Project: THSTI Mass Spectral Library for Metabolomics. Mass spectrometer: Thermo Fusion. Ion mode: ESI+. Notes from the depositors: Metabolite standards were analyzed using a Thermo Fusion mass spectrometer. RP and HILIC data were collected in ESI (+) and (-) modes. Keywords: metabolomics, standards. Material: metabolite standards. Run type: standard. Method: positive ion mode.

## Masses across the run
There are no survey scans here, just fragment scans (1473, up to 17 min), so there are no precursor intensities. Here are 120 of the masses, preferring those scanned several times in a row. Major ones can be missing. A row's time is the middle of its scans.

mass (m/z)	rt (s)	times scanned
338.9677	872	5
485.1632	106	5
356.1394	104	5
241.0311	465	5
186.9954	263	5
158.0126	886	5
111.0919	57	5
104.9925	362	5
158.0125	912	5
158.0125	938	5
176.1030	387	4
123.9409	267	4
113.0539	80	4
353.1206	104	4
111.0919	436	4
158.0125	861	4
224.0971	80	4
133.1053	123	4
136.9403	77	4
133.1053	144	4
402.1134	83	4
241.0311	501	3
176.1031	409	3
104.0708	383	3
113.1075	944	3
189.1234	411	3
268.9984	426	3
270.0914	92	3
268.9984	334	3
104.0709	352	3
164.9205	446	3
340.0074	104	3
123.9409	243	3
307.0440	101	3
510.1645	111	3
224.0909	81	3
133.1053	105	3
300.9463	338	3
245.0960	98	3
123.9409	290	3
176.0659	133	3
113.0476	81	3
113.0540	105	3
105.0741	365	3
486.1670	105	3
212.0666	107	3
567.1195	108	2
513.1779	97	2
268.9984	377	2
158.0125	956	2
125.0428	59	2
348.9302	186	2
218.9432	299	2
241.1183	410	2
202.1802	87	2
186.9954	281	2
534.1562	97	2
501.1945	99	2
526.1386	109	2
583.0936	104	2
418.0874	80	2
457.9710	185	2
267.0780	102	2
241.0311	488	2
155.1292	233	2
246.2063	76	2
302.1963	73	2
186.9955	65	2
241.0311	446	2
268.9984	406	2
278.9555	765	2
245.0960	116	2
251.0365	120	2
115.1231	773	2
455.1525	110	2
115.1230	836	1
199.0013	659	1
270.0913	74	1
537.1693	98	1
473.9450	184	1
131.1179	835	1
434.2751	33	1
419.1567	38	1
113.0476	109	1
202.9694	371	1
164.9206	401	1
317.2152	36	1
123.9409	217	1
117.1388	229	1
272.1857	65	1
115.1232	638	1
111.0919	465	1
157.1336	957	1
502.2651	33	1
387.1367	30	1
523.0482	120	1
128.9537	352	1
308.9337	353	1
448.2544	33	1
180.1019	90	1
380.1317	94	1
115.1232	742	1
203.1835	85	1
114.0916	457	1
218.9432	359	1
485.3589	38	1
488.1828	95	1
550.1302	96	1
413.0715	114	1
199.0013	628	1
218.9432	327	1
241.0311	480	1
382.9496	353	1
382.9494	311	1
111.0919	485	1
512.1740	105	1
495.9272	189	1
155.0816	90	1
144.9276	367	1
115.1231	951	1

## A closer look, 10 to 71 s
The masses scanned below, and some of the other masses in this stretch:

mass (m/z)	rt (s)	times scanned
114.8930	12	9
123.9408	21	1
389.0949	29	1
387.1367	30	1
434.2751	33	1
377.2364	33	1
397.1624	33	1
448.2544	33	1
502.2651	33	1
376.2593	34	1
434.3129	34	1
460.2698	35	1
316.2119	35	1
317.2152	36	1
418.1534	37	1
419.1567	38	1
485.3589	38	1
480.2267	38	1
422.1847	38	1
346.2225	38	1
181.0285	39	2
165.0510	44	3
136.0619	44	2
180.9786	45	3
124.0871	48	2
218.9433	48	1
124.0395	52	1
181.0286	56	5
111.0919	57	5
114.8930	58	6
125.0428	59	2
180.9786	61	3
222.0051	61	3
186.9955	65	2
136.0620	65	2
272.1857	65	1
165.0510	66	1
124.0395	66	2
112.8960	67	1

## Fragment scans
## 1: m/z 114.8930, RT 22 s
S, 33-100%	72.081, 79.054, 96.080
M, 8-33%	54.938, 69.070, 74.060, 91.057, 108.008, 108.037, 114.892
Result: No formula scored well. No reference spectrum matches.

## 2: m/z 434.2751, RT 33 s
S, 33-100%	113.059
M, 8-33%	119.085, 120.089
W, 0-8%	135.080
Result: Ion formula probably C21H40NO8+. Estimated probability 0.51.
Assigned peaks: 113.059 C6H9O2+; 119.085 C9H11+; 135.080 C9H11O+

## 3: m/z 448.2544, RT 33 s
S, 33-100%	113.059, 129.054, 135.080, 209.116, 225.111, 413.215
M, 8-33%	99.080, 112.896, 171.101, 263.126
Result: Ion formula probably C21H38NO9+. This ion alone may not settle the call. Estimated probability 0.51.
Assigned peaks: 99.080 C6H11O+; 113.059 C6H9O2+; 129.054 C6H9O3+; 135.080 C9H11O+; 171.101 C9H15O3+; 209.116 C12H17O3+; 225.111 C12H17O4+

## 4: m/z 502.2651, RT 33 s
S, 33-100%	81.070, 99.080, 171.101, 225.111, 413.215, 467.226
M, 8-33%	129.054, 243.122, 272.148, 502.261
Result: Ion C24H40NO10+, likely [M+NH4]+ of C24H36O10; structure open.

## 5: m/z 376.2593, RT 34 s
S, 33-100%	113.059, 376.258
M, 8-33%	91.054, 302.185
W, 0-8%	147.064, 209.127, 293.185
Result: Ion formula probably C21H34N3O3+. Estimated probability 0.51.
Assigned peaks: 91.054 C7H7+; 113.059 C6H9O2+; 376.258 C21H34N3O3+ precursor

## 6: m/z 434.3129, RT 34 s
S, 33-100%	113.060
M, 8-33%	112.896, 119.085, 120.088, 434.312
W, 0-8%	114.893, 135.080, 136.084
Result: Low-mass fragments fit 119.085 C9H11+, 113.060 C6H9O2+. No formula scored well. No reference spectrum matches.

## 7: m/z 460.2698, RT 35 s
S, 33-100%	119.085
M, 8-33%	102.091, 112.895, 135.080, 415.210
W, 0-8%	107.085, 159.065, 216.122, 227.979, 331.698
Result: Ion formula probably C26H38NO6+. This scan alone may not settle the call. Estimated probability 0.87.
Assigned peaks: 102.091 C5H12NO+; 107.085 C8H11+; 119.085 C9H11+; 135.080 C9H11O+; 159.065 C7H11O4+; 216.122 C10H18NO4+; 415.210 C24H31O6+

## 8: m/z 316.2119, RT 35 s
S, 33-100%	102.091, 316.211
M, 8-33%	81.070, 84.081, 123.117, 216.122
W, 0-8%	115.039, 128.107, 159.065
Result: Ion C16H30NO5+, likely [M+H]+ of C16H29NO5; structure open. Estimated probability 0.89. Class: Fatty Acyls.
Assigned peaks: 81.070 C6H9+; 84.081 C5H10N+; 102.091 C5H12NO+; 115.039 C5H7O3+; 123.117 C9H15+; 128.107 C7H14NO+; 159.065 C7H11O4+; 216.122 C10H18NO4+; 316.211 C16H30NO5+ precursor
Ranked candidates for C16H29NO5 [M+H]+: COC(=O)CCC(=O)OCCN1C(C)(C)CC(O)CC1(C)C (11%); CC1(C)CC(OC(=O)CCCC(=O)O)CC(C)(C)N1CCO (in silico) (3%); COC(=O)CCC(=O)OC1CC(C)(C)N(CCO)C(C)(C)C1 (in silico) (3%); none of these (83%)

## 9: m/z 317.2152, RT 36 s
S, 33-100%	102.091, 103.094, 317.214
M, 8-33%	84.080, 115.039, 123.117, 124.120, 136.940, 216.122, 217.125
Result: Ion C16H30NO5+, likely [M+H]+ of C16H29NO5; structure open. What was isolated is the M+1 isotope of that ion. Estimated probability 0.84.

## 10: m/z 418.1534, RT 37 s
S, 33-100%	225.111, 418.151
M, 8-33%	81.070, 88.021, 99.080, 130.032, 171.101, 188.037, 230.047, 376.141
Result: Low-mass fragments fit 99.080 C6H11O+, 81.070 C6H9+. No formula scored well. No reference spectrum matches.

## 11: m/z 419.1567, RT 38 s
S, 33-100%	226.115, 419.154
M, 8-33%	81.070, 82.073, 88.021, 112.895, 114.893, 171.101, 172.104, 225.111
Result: Low-mass fragments fit 81.070 C6H9+. No formula scored well. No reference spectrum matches.

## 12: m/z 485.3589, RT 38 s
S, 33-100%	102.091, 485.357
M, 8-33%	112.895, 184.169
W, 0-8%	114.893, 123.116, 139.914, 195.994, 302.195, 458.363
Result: Ion C26H49N2O6+, likely [M+H]+ of C26H48N2O6; structure open. This scan alone may not settle the call. Estimated probability 0.92.
Assigned peaks: 102.091 C5H12NO+; 123.116 C9H15+; 184.169 C11H22NO+; 485.357 C26H49N2O6+ precursor
Ranked candidates for C26H48N2O6 [M+H]+: CC1(C)CC(OC(=O)CCC(=O)OC2CC(C)(C)N(CCO)C(C)(C)C2)CC(C)(C)N1CCO (44%); CCON1C(C)(C)CC(OC(=O)CCC(=O)OC2CC(C)(C)N(OCC)C(C)(C)C2)CC1(C)C (5%); none of these (51%)

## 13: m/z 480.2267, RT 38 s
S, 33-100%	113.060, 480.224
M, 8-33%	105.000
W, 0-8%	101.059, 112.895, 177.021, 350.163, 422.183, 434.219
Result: Low-mass fragments fit 113.060 C6H9O2+, 101.059 C5H9O2+. No formula scored well. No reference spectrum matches.

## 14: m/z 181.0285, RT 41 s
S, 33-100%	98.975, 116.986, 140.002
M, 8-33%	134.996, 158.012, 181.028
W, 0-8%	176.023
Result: Probably not a sample metabolite as such: calcium adduct ion, CaC6H9N2O2+. Estimated probability 0.89.

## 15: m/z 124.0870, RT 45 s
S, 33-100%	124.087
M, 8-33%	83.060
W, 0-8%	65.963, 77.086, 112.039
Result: Composition C6H10N3+; not identified further. Estimated probability 0.99.
Assigned peaks: 83.060 C4H7N2+; 124.087 C6H10N3+ precursor

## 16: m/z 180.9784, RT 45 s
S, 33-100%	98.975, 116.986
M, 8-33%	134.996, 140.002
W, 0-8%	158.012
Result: Reads as inorganic or metal-containing ion. Estimated probability 0.80.

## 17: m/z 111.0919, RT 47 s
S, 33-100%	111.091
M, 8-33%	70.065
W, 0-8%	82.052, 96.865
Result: Composition C6H11N2+; not identified further. Estimated probability 0.98.
Assigned peaks: 70.065 C4H8N+; 111.091 C6H11N2+ precursor

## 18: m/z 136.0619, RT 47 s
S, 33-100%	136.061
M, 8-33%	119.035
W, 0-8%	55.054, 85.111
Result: Composition C5H6N5+; not identified further. Estimated probability 1.00.
Assigned peaks: 119.035 C5H3N4+; 136.061 C5H6N5+ precursor

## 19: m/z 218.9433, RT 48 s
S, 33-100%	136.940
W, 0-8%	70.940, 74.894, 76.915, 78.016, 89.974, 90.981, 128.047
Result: Reads as inorganic or metal-containing ion. Estimated probability 0.65.

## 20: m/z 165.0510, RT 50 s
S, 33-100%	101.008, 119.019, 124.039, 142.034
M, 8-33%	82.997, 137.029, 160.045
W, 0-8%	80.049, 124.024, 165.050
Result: Probably not a sample metabolite as such: magnesium adduct ion, MgC6H9N2O2+. Estimated probability 0.76.

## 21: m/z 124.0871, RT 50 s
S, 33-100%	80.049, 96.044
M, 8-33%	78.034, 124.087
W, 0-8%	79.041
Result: Ion C6H10N3+, likely [M+H]+ of C6H9N3; structure open. Estimated probability 0.98.
Assigned peaks: 78.034 C5H4N+; 80.049 C5H6N+; 124.087 C6H10N3+ precursor
Ranked candidates for C6H9N3 [M+H]+: benzene-1,3,5-triamine, Nc1cc(N)cc(N)c1 (12%); 2,5-dimethylpyrimidin-4-amine, Cc1ncc(C)c(N)n1 (5%); 2-amino-4,6-dimethylpyrimidine, Cc1cc(C)nc(N)n1 (4%); none of these (79%)

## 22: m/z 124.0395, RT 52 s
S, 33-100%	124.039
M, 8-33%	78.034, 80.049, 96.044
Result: Composition C6H6NO2+; not identified further. Estimated probability 1.00. Class: Pyridines and derivatives.
Assigned peaks: 78.034 C5H4N+; 80.049 C5H6N+; 96.044 C5H6NO+; 124.039 C6H6NO2+ precursor

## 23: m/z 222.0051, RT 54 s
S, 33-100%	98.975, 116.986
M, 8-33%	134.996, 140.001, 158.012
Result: Probably not a sample metabolite as such: calcium adduct ion, CaC6H9NO4Na+. Estimated probability 0.94.

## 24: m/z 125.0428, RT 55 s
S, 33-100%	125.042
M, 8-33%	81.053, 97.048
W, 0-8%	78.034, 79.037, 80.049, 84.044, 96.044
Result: Composition C6H6NO2+; not identified further. What was isolated is the M+1 isotope of that ion.

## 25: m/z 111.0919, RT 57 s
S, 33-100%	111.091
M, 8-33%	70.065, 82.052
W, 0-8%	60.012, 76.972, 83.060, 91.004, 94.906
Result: Composition C6H11N2+; not identified further. Estimated probability 1.00.
Assigned peaks: 70.065 C4H8N+; 83.060 C4H7N2+; 111.091 C6H11N2+ precursor

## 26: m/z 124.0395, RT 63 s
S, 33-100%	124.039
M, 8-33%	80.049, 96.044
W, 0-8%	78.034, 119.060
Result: Composition C6H6NO2+; not identified further. Estimated probability 1.00. Class: Pyridines and derivatives.
Assigned peaks: 78.034 C5H4N+; 80.049 C5H6N+; 96.044 C5H6NO+; 124.039 C6H6NO2+ precursor

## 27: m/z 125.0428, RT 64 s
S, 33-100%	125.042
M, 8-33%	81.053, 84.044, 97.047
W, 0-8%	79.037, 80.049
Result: Composition C6H6NO2+; not identified further. What was isolated is the M+1 isotope of that ion.

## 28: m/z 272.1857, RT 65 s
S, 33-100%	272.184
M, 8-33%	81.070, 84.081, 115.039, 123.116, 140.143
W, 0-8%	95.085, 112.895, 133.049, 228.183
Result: Tentatively COC(=O)CCC(=O)OC1CC(C)(C)NC(C)(C)C1 or a related isomer (C14H25NO4, [M+H]+). Estimated probability 0.51.
Assigned peaks: 81.070 C6H9+; 84.081 C5H10N+; 95.085 C7H11+; 115.039 C5H7O3+; 123.116 C9H15+; 133.049 C5H9O4+; 140.143 C9H18N+; 272.184 C14H26NO4+ precursor
Ranked candidates for C14H25NO4 [M+H]+: COC(=O)CCC(=O)OC1CC(C)(C)NC(C)(C)C1 (38%); CC1(C)CC(OC(=O)CCCC(=O)O)CC(C)(C)N1 (37%); none of these (25%)

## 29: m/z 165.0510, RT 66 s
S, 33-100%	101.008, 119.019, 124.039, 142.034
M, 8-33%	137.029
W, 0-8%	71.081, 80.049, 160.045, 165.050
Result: Low-mass fragments fit 124.039 C6H6NO2+. No formula scored well. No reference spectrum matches.

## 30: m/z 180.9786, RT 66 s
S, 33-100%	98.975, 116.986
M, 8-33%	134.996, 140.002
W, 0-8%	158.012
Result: Reads as inorganic or metal-containing ion. Estimated probability 0.80.

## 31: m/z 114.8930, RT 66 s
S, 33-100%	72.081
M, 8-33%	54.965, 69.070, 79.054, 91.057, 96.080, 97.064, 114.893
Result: No formula scored well. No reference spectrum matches.

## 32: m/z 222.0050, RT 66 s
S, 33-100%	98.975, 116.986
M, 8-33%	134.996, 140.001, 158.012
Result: Probably not a sample metabolite as such: calcium adduct ion, CaC6H9NO4Na+. Estimated probability 0.94.

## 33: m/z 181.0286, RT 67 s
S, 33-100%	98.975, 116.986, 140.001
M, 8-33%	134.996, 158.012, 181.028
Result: Probably not a sample metabolite as such: calcium adduct ion, CaC6H9N2O2+. Estimated probability 0.89.

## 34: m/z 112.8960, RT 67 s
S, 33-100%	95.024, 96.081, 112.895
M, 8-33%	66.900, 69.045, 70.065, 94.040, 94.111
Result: No formula scored well. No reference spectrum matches.

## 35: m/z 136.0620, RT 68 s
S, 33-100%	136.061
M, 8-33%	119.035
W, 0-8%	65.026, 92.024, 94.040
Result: Composition C5H6N5+; not identified further. Estimated probability 1.00.
Assigned peaks: 92.024 C4H2N3+; 94.040 C4H4N3+; 119.035 C5H3N4+; 136.061 C5H6N5+ precursor

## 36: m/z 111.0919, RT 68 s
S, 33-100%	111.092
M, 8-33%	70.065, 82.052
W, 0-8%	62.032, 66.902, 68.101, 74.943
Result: Ion formula probably C6H11N2+. Estimated probability 0.87.
Assigned peaks: 70.065 C4H8N+; 111.092 C6H11N2+ precursor

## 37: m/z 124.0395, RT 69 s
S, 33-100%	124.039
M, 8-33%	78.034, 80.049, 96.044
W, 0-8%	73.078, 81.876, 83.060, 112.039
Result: Composition C6H6NO2+; not identified further. Estimated probability 1.00. Class: Pyridines and derivatives.
Assigned peaks: 78.034 C5H4N+; 80.049 C5H6N+; 96.044 C5H6NO+; 124.039 C6H6NO2+ precursor

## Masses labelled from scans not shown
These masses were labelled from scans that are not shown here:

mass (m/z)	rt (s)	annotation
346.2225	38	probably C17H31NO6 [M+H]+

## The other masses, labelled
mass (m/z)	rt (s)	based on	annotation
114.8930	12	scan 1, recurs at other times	unknown (perhaps background, or a peak's tail)
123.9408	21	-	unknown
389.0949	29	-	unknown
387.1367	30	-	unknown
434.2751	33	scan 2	tentatively C21H40NO8+
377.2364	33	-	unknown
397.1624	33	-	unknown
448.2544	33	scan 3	tentatively C21H38NO9+
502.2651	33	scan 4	probably C24H36O10 [M+NH4]+
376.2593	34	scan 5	tentatively C21H34N3O3+
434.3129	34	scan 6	unknown
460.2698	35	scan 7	tentatively C26H38NO6+
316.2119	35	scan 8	probably C16H29NO5 [M+H]+
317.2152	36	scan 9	perhaps an isotope peak of C16H30NO5+
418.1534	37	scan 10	unknown
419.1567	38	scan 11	unknown
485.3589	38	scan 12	probably C26H48N2O6 [M+H]+
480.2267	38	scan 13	unknown
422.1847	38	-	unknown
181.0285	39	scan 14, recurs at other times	probably a calcium adduct ion (perhaps background, or a peak's tail)
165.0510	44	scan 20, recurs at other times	probably a magnesium adduct ion (perhaps background, or a peak's tail)
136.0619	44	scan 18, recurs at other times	C5H6N5+ (perhaps background, or a peak's tail)
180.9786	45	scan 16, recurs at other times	probably an inorganic or metal-containing ion (perhaps background, or a peak's tail)
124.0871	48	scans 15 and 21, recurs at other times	probably C6H9N3 [M+H]+ (perhaps background, or a peak's tail)
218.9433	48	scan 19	probably an inorganic or metal-containing ion
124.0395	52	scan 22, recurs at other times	C6H6NO2+ (perhaps background, or a peak's tail)
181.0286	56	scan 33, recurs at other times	probably a calcium adduct ion (perhaps background, or a peak's tail)
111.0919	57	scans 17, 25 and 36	C6H11N2+
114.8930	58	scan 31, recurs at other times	unknown (perhaps background, or a peak's tail)
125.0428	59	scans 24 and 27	perhaps an isotope peak of C6H6NO2+
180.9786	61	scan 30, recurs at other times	probably an inorganic or metal-containing ion (perhaps background, or a peak's tail)
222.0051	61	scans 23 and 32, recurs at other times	probably a calcium adduct ion (perhaps background, or a peak's tail)
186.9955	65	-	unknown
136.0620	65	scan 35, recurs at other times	C5H6N5+ (perhaps background, or a peak's tail)
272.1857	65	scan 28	tentatively COC(=O)CCC(=O)OC1CC(C)(C)NC(C)(C)C1 or an isomer, C14H25NO4 [M+H]+, usually a lab contaminant
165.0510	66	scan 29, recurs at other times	unknown (perhaps background, or a peak's tail)
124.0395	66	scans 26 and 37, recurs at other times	C6H6NO2+ (perhaps background, or a peak's tail)
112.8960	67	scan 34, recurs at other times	unknown (perhaps background, or a peak's tail)